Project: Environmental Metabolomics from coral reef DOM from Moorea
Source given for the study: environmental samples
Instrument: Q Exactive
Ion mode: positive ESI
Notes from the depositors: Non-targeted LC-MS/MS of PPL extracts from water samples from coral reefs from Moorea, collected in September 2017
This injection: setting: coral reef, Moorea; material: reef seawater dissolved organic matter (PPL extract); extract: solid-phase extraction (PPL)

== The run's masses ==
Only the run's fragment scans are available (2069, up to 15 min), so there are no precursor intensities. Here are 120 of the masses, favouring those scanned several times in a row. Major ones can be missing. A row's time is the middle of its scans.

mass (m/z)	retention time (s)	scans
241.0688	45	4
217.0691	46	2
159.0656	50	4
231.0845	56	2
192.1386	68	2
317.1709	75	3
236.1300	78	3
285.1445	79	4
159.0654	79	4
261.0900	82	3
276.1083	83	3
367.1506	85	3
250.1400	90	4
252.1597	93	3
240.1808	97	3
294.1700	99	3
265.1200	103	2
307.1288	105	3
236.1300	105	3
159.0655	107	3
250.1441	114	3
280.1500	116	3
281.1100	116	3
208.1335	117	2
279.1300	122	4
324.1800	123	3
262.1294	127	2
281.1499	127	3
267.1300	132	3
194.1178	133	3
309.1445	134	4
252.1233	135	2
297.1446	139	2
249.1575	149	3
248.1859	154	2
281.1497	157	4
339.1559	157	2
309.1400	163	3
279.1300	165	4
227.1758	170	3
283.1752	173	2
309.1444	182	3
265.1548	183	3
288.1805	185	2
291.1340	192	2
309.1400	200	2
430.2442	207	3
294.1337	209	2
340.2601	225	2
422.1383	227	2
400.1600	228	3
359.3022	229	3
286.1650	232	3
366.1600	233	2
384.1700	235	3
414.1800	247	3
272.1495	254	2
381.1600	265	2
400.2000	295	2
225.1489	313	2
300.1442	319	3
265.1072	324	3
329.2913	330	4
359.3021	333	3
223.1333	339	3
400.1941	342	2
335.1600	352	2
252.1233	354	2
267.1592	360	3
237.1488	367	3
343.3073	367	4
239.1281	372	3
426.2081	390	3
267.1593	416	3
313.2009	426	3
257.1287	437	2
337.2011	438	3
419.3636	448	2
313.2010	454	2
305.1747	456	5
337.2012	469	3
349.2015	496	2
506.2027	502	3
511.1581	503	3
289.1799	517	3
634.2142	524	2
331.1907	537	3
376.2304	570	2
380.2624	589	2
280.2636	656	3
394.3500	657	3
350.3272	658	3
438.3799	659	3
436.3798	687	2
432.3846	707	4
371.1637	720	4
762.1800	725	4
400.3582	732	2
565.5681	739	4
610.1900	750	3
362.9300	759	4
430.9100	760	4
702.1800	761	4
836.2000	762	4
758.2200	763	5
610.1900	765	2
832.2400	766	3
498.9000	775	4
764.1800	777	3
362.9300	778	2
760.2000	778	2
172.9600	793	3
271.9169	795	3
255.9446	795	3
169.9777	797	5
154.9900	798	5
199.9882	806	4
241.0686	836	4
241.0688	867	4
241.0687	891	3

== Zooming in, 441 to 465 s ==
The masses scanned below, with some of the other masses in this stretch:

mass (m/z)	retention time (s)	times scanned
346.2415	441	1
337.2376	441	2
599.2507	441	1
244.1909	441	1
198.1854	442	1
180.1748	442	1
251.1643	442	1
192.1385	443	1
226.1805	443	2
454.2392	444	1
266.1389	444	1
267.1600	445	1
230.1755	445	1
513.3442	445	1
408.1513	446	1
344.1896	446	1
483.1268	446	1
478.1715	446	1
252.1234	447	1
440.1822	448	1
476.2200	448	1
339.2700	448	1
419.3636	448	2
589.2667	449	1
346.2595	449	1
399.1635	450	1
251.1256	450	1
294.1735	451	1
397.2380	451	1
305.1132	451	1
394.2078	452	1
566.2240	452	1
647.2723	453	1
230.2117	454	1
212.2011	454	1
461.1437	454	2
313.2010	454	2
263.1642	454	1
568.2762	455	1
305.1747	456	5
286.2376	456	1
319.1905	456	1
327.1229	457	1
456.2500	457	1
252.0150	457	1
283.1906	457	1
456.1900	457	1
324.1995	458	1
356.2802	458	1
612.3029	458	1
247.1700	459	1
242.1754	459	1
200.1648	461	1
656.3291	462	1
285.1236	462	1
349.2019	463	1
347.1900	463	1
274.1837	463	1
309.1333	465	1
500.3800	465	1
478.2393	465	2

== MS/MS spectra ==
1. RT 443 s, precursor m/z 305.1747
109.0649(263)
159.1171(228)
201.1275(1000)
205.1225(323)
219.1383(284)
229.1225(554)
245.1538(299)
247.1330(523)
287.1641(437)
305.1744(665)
The ion is C18H25O4+.
Peak assignments: 109.0649 C7H9O+ loss of C11H16O3 | 159.1171 C12H15+ loss of C6H10O4 | 201.1275 C14H17O+ loss of C4H8O3 | 205.1225 C13H17O2+ loss of C5H8O2 | 219.1383 C14H19O2+ loss of C4H6O2 | 229.1225 C15H17O2+ loss of C3H8O2 | 245.1538 C16H21O2+ loss of C2H4O2 | 247.1330 C15H19O3+ loss of C3H6O | 287.1641 C18H23O3+ loss of H2O | 305.1744 C18H25O4+ precursor

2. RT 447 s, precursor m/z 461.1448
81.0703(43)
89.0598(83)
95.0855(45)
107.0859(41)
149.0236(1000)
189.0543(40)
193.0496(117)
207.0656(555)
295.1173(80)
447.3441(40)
C23H25O10+; most likely C23H24O10 as [M+H]+. No structure assigned. Likely class: Carboxylic acids and derivatives.
Peak assignments: 81.0703 C6H9+ | 89.0598 C4H9O2+ | 95.0855 C7H11+ | 107.0859 C8H11+ | 149.0236 C8H5O3+ | 193.0496 C10H9O4+ | 207.0656 C11H11O4+ | 295.1173 C15H19O6+ loss of C8H6O4

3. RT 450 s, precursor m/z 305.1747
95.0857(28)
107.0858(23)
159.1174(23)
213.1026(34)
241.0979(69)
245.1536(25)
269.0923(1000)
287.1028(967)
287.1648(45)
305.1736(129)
Best ion formula, uncertain: C18H25O4+. This scan alone may not settle the call. Some main peaks are unassigned, so the spectrum may be mixed.

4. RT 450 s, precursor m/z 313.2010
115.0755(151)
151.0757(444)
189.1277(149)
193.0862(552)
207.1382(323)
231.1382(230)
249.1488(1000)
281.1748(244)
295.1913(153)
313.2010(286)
C17H29O5+; most likely C17H28O5 as [M+H]+. No structure assigned.
Ranked candidates for C17H28O5 [M+H]+: Arteether, CCOC1OC2OC3(C)CCC4C(C)CCC(C1C)C24OO3, p=11% | methyl 9-(2-methoxy-3,4-dimethyl-5-oxofuran-2-yl)nonanoate, COC(=O)CCCCCCCCC1(OC)OC(=O)C(C)=C1C, p=10% | none of these, p=79%
Peak assignments: 115.0755 C6H11O2+ loss of C11H18O3 | 151.0757 C9H11O2+ loss of C8H18O3 | 207.1382 C13H19O2+ loss of C4H10O3 | 231.1382 C15H19O2+ | 249.1488 C15H21O3+ | 281.1748 C16H25O4+ loss of CH4O | 295.1913 C17H27O4+ loss of H2O | 313.2010 C17H29O5+ precursor

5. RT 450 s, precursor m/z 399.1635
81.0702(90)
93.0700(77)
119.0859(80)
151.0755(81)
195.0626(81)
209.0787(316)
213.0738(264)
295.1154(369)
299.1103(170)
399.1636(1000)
C17H28NaO9+; most likely C17H28O9 as [M+Na]+. No structure assigned. Likely class: Carboxylic acids and derivatives.
Ranked candidates for C17H28O9 [M+Na]+: COC(=O)CC(C)OC(=O)CC(C)OC(=O)CC(C)OC(=O)CC(C)O (in silico), p=15% | none of these, p=85%
Peak assignments: 81.0702 C6H9+ | 93.0700 C7H9+ | 119.0859 C9H11+ | 151.0755 C9H11O2+ | 195.0626 C8H12NaO4+ | 209.0787 C9H14NaO4+ loss of C8H14O5 | 213.0738 C8H14NaO5+ loss of C9H14O4 | 295.1154 C13H20NaO6+ loss of C4H8O3 | 299.1103 C12H20NaO7+ loss of C5H8O2 | 399.1636 C17H28NaO9+ precursor

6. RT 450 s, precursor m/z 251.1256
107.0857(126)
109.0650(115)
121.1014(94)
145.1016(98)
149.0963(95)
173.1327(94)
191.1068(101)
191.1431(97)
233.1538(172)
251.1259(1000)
C12H20NaO4+; most likely C12H20O4 as [M+Na]+. No structure assigned. This scan alone may not settle the call.
Peak assignments: 107.0857 C8H11+ loss of C4H9NaO4 | 109.0650 C7H9O+ loss of C5H11NaO3 | 121.1014 C9H13+ loss of C3H7NaO4 | 145.1016 C11H13+ | 149.0963 C10H13O+ | 191.1068 C12H15O2+ | 251.1259 C12H20NaO4+ precursor

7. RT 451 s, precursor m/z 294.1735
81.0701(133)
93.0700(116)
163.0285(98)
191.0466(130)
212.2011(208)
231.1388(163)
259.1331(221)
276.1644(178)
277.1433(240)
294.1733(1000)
Fragments with one fitting formula: 93.0700 C7H9+, 81.0701 C6H9+. Formula: undetermined. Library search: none.

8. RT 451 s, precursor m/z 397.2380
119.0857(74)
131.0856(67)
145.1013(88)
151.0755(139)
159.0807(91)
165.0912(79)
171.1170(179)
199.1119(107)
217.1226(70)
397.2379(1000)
The ion is C25H33O4+. Likely class: Prenol lipids.
Peak assignments: 119.0857 C9H11+ | 131.0856 C10H11+ | 145.1013 C11H13+ | 151.0755 C9H11O2+ | 159.0807 C11H11O+ | 165.0912 C10H13O2+ | 171.1170 C13H15+ | 199.1119 C14H15O+ loss of C11H18O3 | 217.1226 C14H17O2+ loss of C11H16O2 | 397.2379 C25H33O4+ precursor

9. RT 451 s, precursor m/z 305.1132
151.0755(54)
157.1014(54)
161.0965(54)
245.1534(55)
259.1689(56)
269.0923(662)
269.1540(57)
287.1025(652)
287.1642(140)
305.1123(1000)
Best ion formula, uncertain: C15H17N2O5+.
Peak assignments: 151.0755 C9H11O2+ loss of C6H6N2O3 | 157.1014 C12H13+ loss of C3H4N2O5 | 161.0965 C11H13O+ loss of C4H4N2O4 | 269.0923 C15H13N2O3+ loss of 2 H2O | 287.1025 C15H15N2O4+ loss of H2O | 305.1123 C15H17N2O5+ precursor

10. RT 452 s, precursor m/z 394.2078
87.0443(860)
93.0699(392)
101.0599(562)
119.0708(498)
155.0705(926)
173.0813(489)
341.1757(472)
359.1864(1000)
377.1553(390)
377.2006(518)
Elutes with scan 5, and the two masses fit one molecule, C17H28O9, as [M+Na]+ there and [M+NH4]+ here. That would make the ion C17H32NO9+.
Peak assignments: 87.0443 C4H7O2+ | 93.0699 C7H9+ | 101.0599 C5H9O2+ | 119.0708 C5H11O3+ | 155.0705 C8H11O3+ | 173.0813 C8H13O4+

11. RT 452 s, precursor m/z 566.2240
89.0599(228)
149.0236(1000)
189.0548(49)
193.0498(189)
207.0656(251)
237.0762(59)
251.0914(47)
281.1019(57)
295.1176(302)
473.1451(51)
C27H36NO12+; most likely C27H32O12 as [M+NH4]+. No structure assigned. Likely class: Carboxylic acids and derivatives.
Peak assignments: 89.0599 C4H9O2+ | 149.0236 C8H5O3+ | 189.0548 C11H9O3+ | 193.0498 C10H9O4+ | 207.0656 C11H11O4+ | 237.0762 C12H13O5+ | 251.0914 C13H15O5+ | 281.1019 C14H17O6+ | 295.1176 C15H19O6+ | 473.1451 C24H25O10+

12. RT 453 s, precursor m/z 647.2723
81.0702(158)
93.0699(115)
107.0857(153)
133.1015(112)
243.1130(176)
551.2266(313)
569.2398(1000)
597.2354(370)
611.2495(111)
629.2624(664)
Best ion formula, uncertain: C34H39N4O9+.
Peak assignments: 81.0702 C6H9+ | 93.0699 C7H9+ | 107.0857 C8H11+ | 133.1015 C10H13+ | 243.1130 C14H15N2O2+ | 551.2266 C29H33N3O8+• | 569.2398 C32H33N4O6+ loss of C2H6O3 | 597.2354 C33H33N4O7+ | 611.2495 C34H35N4O7+ loss of 2 H2O | 629.2624 C34H37N4O8+ loss of H2O

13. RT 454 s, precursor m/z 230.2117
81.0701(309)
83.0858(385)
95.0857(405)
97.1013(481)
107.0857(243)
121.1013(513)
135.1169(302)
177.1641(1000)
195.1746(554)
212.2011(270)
The ion is C13H28NO2+. Likely class: Fatty Acyls.
Peak assignments: 81.0701 C6H9+ | 83.0858 C6H11+ loss of C7H17NO2 | 95.0857 C7H11+ | 97.1013 C7H13+ loss of C6H15NO2 | 107.0857 C8H11+ | 121.1013 C9H13+ | 135.1169 C10H15+ | 177.1641 C13H21+ loss of 2 H2O + NH3 | 195.1746 C13H23O+ loss of H2O + NH3 | 212.2011 C13H26NO+ loss of H2O

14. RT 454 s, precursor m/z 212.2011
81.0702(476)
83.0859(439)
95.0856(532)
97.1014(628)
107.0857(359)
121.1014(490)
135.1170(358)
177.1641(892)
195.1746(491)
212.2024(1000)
The ion is C13H26NO+.
Peak assignments: 81.0702 C6H9+ loss of C7H17NO | 83.0859 C6H11+ loss of C7H15NO | 95.0856 C7H11+ loss of C6H15NO | 97.1014 C7H13+ loss of C6H13NO | 107.0857 C8H11+ | 135.1170 C10H15+ | 177.1641 C13H21+ loss of H2O + NH3 | 195.1746 C13H23O+ loss of NH3 | 212.2024 C13H26NO+ precursor

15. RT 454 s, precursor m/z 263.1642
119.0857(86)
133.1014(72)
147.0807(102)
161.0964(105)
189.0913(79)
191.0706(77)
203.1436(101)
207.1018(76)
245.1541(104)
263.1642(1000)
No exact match. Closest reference: artemisinin, CC1CCC2C(C)C(=O)OC3OC4(C)CCC1C32OO4 ([M+H-H2O]+ 265.1434), shifted by -1.9793 (+CH2 -O). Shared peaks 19, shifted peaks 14. Ion formula C16H23O3+. Treat the relationship as a lead only.
Peak assignments: 119.0857 C9H11+ loss of C7H12O3 | 133.1014 C10H13+ loss of C6H10O3 | 147.0807 C10H11O+ loss of C6H12O2 | 161.0964 C11H13O+ loss of C5H10O2 | 189.0913 C12H13O2+ loss of C4H10O | 203.1436 C14H19O+ loss of C2H4O2 | 207.1018 C12H15O3+ loss of C4H8 | 245.1541 C16H21O2+ loss of H2O | 263.1642 C16H23O3+ precursor

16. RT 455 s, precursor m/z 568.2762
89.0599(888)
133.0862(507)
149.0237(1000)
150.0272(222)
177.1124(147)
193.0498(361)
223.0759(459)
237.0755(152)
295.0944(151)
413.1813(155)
C28H42NO11+; most likely C28H38O11 as [M+NH4]+. No structure assigned. Likely class: Benzene and substituted derivatives.
Peak assignments: 89.0599 C4H9O2+ | 133.0862 C6H13O3+ | 149.0237 C8H5O3+ | 177.1124 C8H17O4+ | 193.0498 C10H9O4+ | 223.0759 C15H11O2+ | 237.0755 C12H13O5+ | 413.1813 C20H29O9+ loss of C8H13NO2

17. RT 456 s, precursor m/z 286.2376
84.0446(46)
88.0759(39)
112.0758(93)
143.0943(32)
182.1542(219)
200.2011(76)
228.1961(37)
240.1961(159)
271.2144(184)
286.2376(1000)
Best ion formula, uncertain: C16H32NO3+.
Peak assignments: 84.0446 C4H6NO+ | 88.0759 C4H10NO+ loss of C12H22O2 | 112.0758 C6H10NO+ loss of C10H22O2 | 182.1542 C11H20NO+ loss of C5H12O2 | 200.2011 C12H26NO+ loss of C4H6O2 | 228.1961 C13H26NO2+ loss of C3H6O | 240.1961 C14H26NO2+ loss of C2H6O | 286.2376 C16H32NO3+ precursor

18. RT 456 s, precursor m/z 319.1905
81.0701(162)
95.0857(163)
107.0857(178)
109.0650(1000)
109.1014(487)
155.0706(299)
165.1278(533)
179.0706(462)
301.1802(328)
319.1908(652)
The ion is C19H27O4+.
Peak assignments: 81.0701 C6H9+ | 95.0857 C7H11+ | 107.0857 C8H11+ | 109.0650 C7H9O+ | 109.1014 C8H13+ | 155.0706 C8H11O3+ loss of C11H16O | 165.1278 C11H17O+ loss of C8H10O3 | 179.0706 C10H11O3+ loss of C9H16O | 301.1802 C19H25O3+ loss of H2O | 319.1908 C19H27O4+ precursor

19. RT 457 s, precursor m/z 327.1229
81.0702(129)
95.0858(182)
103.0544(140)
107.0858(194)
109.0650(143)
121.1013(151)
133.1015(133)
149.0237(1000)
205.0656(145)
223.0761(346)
Best ion formula, uncertain: C19H19O5+.
Peak assignments: 81.0702 C6H9+ | 95.0858 C7H11+ | 103.0544 C8H7+ | 107.0858 C8H11+ | 109.0650 C7H9O+ | 121.1013 C9H13+ | 133.1015 C10H13+ loss of C9H6O5 | 149.0237 C8H5O3+ loss of C11H14O2 | 205.0656 C15H9O+ loss of C4H10O4 | 223.0761 C15H11O2+ loss of C4H8O3

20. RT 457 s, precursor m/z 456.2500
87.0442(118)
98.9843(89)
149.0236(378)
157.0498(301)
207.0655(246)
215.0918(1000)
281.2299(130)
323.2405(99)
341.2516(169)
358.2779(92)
Best ion formula, uncertain: C25H34N3O5+.
Peak assignments: 87.0442 C4H7O2+ | 149.0236 C8H5O3+ | 157.0498 C7H9O4+ | 207.0655 C11H11O4+ | 215.0918 C10H15O5+

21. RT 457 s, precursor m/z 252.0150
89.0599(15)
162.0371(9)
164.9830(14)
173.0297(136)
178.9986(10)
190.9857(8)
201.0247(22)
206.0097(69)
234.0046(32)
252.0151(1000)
C11H10NO2S2+; most likely C11H9NO2S2 as [M+H]+. No structure assigned.
Ranked candidates for C11H9NO2S2 [M+H]+: Cc1ccsc1C=Cc1nc(C(=O)O)cs1 (in silico), p=16% | 2-(2-methylsulfanylphenyl)-1,3-thiazole-4-carboxylic acid, CSc1ccccc1-c1nc(C(=O)O)cs1, p=6% | Cc1ccc(C=Cc2nc(C(=O)O)cs2)s1 (in silico), p=4% | none of these, p=74%
Peak assignments: 162.0371 C9H8NS+ loss of C2H2O2S | 164.9830 C8H5S2+ loss of C3H5NO2 | 173.0297 C10H7NS+• | 178.9986 C9H7S2+ loss of C2H3NO2 | 201.0247 C11H7NOS+• | 206.0097 C10H8NS2+ loss of CH2O2 | 234.0046 C11H8NOS2+ loss of H2O | 252.0151 C11H10NO2S2+ precursor

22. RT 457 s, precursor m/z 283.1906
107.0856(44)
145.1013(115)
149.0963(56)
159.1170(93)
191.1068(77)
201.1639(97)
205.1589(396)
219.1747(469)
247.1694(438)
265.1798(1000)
C16H27O4+; most likely C16H26O4 as [M+H]+. No structure assigned.
Peak assignments: 107.0856 C8H11+ loss of C8H16O4 | 145.1013 C11H13+ | 149.0963 C10H13O+ loss of C6H14O3 | 201.1639 C15H21+ | 205.1589 C14H21O+ loss of C2H6O3 | 219.1747 C15H23O+ loss of CH2O2 + H2O | 247.1694 C16H23O2+ loss of 2 H2O | 265.1798 C16H25O3+ loss of H2O

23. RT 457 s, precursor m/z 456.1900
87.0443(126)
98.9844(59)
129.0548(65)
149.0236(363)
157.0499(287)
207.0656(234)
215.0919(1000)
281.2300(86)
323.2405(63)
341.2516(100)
Fragments with one fitting formula: 157.0499 C7H9O4+, 129.0548 C6H9O3+, 87.0443 C4H7O2+. Tentative formulas, best first: C20H31N3O7P+ 0.21; C21H31ClN3O6+ 0.09. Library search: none.

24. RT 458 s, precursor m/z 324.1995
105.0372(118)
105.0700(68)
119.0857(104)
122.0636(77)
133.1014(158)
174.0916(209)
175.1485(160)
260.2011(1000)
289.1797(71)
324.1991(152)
The ion is C18H30NO2S+.
Peak assignments: 105.0372 C4H9OS+ | 105.0700 C8H9+ | 119.0857 C9H11+ | 122.0636 C4H12NOS+ | 133.1014 C10H13+ loss of C8H17NO2S | 174.0916 C11H12NO+ | 175.1485 C13H19+ loss of C5H11NO2S | 260.2011 C17H26NO+ loss of CH4OS | 324.1991 C18H30NO2S+ precursor

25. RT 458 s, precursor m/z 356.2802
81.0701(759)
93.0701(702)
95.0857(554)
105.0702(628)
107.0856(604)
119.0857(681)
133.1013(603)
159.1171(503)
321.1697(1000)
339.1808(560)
Fragments with one fitting formula: 133.1013 C10H13+, 119.0857 C9H11+, 107.0856 C8H11+, 105.0702 C8H9+, 95.0857 C7H11+, 93.0701 C7H9+, 81.0701 C6H9+. Formula: undetermined. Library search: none.

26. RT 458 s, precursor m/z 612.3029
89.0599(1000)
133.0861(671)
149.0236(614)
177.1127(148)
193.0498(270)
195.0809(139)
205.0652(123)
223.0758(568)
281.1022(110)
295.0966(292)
C30H46NO12+; most likely C30H42O12 as [M+NH4]+. No structure assigned. Likely class: Benzene and substituted derivatives.
Peak assignments: 89.0599 C4H9O2+ | 133.0861 C6H13O3+ | 149.0236 C8H5O3+ | 177.1127 C8H17O4+ | 193.0498 C10H9O4+ | 195.0809 C14H11O+ | 205.0652 C15H9O+ | 223.0758 C15H11O2+ | 281.1022 C14H17O6+ | 295.0966 C18H15O4+

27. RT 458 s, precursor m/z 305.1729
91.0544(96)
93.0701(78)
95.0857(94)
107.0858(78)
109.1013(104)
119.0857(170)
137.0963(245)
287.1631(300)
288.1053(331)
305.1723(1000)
Best ion formula, uncertain: C16H26NaO4+. Another ion of the same compound would help confirm this.
Peak assignments: 91.0544 C7H7+ | 93.0701 C7H9+ | 95.0857 C7H11+ | 107.0858 C8H11+ loss of C8H15NaO4 | 109.1013 C8H13+ loss of C8H13NaO4 | 119.0857 C9H11+ loss of C7H15NaO4 | 137.0963 C9H13O+ loss of C7H13NaO3 | 287.1631 C16H24NaO3+ loss of H2O | 305.1723 C16H26NaO4+ precursor

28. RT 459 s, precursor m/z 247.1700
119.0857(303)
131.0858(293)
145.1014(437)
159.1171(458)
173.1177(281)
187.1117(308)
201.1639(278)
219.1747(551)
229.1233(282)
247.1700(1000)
The ion is C16H23O2+.
Peak assignments: 119.0857 C9H11+ loss of C7H12O2 | 131.0858 C10H11+ loss of C6H12O2 | 145.1014 C11H13+ loss of C5H10O2 | 159.1171 C12H15+ loss of C4H8O2 | 187.1117 C13H15O+ loss of C3H8O | 201.1639 C15H21+ loss of CH2O2 | 219.1747 C15H23O+ loss of CO | 247.1700 C16H23O2+ precursor

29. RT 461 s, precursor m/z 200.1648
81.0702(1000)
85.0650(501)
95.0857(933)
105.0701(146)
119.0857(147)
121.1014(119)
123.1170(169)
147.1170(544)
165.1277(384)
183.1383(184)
The ion is C11H22NO2+.
Peak assignments: 81.0702 C6H9+ loss of C5H13NO2 | 85.0650 C5H9O+ loss of C6H13NO | 95.0857 C7H11+ loss of C4H11NO2 | 105.0701 C8H9+ | 119.0857 C9H11+ | 121.1014 C9H13+ | 123.1170 C9H15+ loss of C2H7NO2 | 147.1170 C11H15+ loss of 2 H2O + NH3 | 165.1277 C11H17O+ loss of H2O + NH3 | 183.1383 C11H19O2+ loss of NH3

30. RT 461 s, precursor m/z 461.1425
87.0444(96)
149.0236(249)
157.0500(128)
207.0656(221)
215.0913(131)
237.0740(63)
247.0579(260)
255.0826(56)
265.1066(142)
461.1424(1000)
C21H26NaO10+; most likely C21H26O10 as [M+Na]+. No structure assigned.
Peak assignments: 87.0444 C4H7O2+ | 149.0236 C8H5O3+ | 157.0500 C7H9O4+ | 207.0656 C11H11O4+ | 215.0913 C10H15O5+ | 237.0740 C10H14NaO5+ | 247.0579 C11H12NaO5+ | 265.1066 C14H17O5+ loss of C7H9NaO5 | 461.1424 C21H26NaO10+ precursor

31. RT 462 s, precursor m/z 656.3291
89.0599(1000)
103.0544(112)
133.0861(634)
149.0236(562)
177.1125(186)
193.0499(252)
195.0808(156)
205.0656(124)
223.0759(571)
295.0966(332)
Tentative formulas, best first: C32H50NO13+ 0.71. The first would be C32H46O13 as [M+NH4]+. Assuming C32H50NO13+: assigned product ions: 295.0966 C18H15O4+, 223.0759 C15H11O2+, 205.0656 C15H9O+, 195.0808 C14H11O+, 193.0499 C10H9O4+, 177.1125 C8H17O4+, 149.0236 C8H5O3+, 133.0861 C6H13O3+, 103.0544 C8H7+, 89.0599 C4H9O2+. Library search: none.

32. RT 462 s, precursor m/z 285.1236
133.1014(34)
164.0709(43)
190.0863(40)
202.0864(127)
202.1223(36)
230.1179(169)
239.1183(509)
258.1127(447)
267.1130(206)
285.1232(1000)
C16H17N2O3+; most likely C16H16N2O3 as [M+H]+. No structure assigned.
Peak assignments: 133.1014 C10H13+ loss of C6H4N2O3 | 164.0709 C9H10NO2+ loss of C7H7NO | 190.0863 C11H12NO2+ loss of C5H5NO | 202.0864 C12H12NO2+ loss of C4H5NO | 202.1223 C13H16NO+ loss of C3HNO2 | 230.1179 C14H16NO2+ loss of C2HNO | 239.1183 C15H15N2O+ loss of CH2O2 | 258.1127 C15H16NO3+ loss of HCN | 267.1130 C16H15N2O2+ loss of H2O | 285.1232 C16H17N2O3+ precursor

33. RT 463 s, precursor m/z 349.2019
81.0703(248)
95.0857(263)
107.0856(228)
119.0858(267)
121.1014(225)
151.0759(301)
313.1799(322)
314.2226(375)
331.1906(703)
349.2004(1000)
C20H29O5+; most likely C20H28O5 as [M+H]+. No structure assigned.
Peak assignments: 81.0703 C6H9+ | 95.0857 C7H11+ | 107.0856 C8H11+ | 119.0858 C9H11+ | 121.1014 C9H13+ | 151.0759 C9H11O2+ loss of C11H18O3 | 313.1799 C20H25O3+ loss of 2 H2O | 331.1906 C20H27O4+ loss of H2O | 349.2004 C20H29O5+ precursor

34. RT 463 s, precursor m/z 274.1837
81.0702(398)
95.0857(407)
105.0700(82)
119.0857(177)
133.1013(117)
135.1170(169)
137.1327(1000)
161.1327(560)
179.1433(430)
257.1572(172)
The ion is C14H28NO2S+.
Peak assignments: 81.0702 C6H9+ loss of C8H19NO2S | 95.0857 C7H11+ loss of C7H17NO2S | 105.0700 C8H9+ | 119.0857 C9H11+ | 133.1013 C10H13+ | 135.1170 C10H15+ | 137.1327 C10H17+ loss of C4H11NO2S | 161.1327 C12H17+ | 179.1433 C12H19O+ | 257.1572 C14H25O2S+ loss of NH3

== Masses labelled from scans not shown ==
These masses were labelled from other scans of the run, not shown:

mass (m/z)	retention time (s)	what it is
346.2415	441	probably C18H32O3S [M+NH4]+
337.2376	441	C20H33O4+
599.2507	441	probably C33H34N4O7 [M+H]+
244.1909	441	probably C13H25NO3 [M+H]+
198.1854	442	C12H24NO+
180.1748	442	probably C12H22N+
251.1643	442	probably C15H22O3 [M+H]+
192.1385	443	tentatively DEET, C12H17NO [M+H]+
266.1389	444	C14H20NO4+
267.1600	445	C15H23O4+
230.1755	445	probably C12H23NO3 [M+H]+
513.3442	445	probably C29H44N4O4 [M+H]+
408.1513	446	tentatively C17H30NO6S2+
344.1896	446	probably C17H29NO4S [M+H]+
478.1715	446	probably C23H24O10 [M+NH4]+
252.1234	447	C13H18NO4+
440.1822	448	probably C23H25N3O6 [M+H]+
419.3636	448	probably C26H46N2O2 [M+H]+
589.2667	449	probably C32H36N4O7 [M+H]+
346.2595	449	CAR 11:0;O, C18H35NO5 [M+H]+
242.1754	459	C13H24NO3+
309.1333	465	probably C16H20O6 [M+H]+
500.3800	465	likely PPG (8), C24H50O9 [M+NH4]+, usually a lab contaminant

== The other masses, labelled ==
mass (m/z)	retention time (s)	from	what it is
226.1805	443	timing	probably [M+H-H2O]+ of the molecule that gives 244.1909 (C13H25NO3)
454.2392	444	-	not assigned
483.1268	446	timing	probably [M+Na]+ of the molecule that gives 478.1715 (C23H24O10)
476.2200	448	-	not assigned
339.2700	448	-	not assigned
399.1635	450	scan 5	probably C17H28O9 [M+Na]+
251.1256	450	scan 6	probably C12H20O4 [M+Na]+
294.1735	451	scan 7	not assigned
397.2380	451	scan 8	C25H33O4+
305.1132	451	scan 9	tentatively C15H17N2O5+
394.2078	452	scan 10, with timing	probably [M+NH4]+ of the molecule that gives 399.1635 (C17H28O9)
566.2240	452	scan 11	probably C27H32O12 [M+NH4]+
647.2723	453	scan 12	tentatively C34H39N4O9+
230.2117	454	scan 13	C13H28NO2+
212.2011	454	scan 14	C13H26NO+
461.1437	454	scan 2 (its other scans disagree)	probably C23H24O10 [M+H]+
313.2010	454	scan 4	probably C17H28O5 [M+H]+
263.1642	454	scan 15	C16H23O3+
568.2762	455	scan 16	probably C28H38O11 [M+NH4]+
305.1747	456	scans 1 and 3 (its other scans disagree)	C18H25O4+
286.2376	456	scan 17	tentatively C16H32NO3+
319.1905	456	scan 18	C19H27O4+
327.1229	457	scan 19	tentatively C19H19O5+
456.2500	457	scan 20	tentatively C25H34N3O5+
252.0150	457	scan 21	probably C11H9NO2S2 [M+H]+
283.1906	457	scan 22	probably C16H26O4 [M+H]+
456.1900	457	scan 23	not assigned
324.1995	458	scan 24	C18H30NO2S+
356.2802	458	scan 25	not assigned
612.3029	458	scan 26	probably C30H42O12 [M+NH4]+
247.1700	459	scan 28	C16H23O2+
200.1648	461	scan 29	C11H22NO2+
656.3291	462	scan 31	not assigned
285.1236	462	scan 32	probably C16H16N2O3 [M+H]+
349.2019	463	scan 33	probably C20H28O5 [M+H]+
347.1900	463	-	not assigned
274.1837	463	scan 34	C14H28NO2S+
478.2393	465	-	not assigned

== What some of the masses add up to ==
- At 441 s, 2 masses probably come from one molecule, C13H25NO3: 244.1909 [M+H]+ and 226.1805 [M+H-H2O]+.
- At 446 s, 2 masses probably come from one molecule, C23H24O10: 478.1715 [M+NH4]+ and 483.1268 [M+Na]+.
- At 450 s, 2 masses probably come from one molecule, C17H28O9: 399.1635 [M+Na]+ and 394.2078 [M+NH4]+.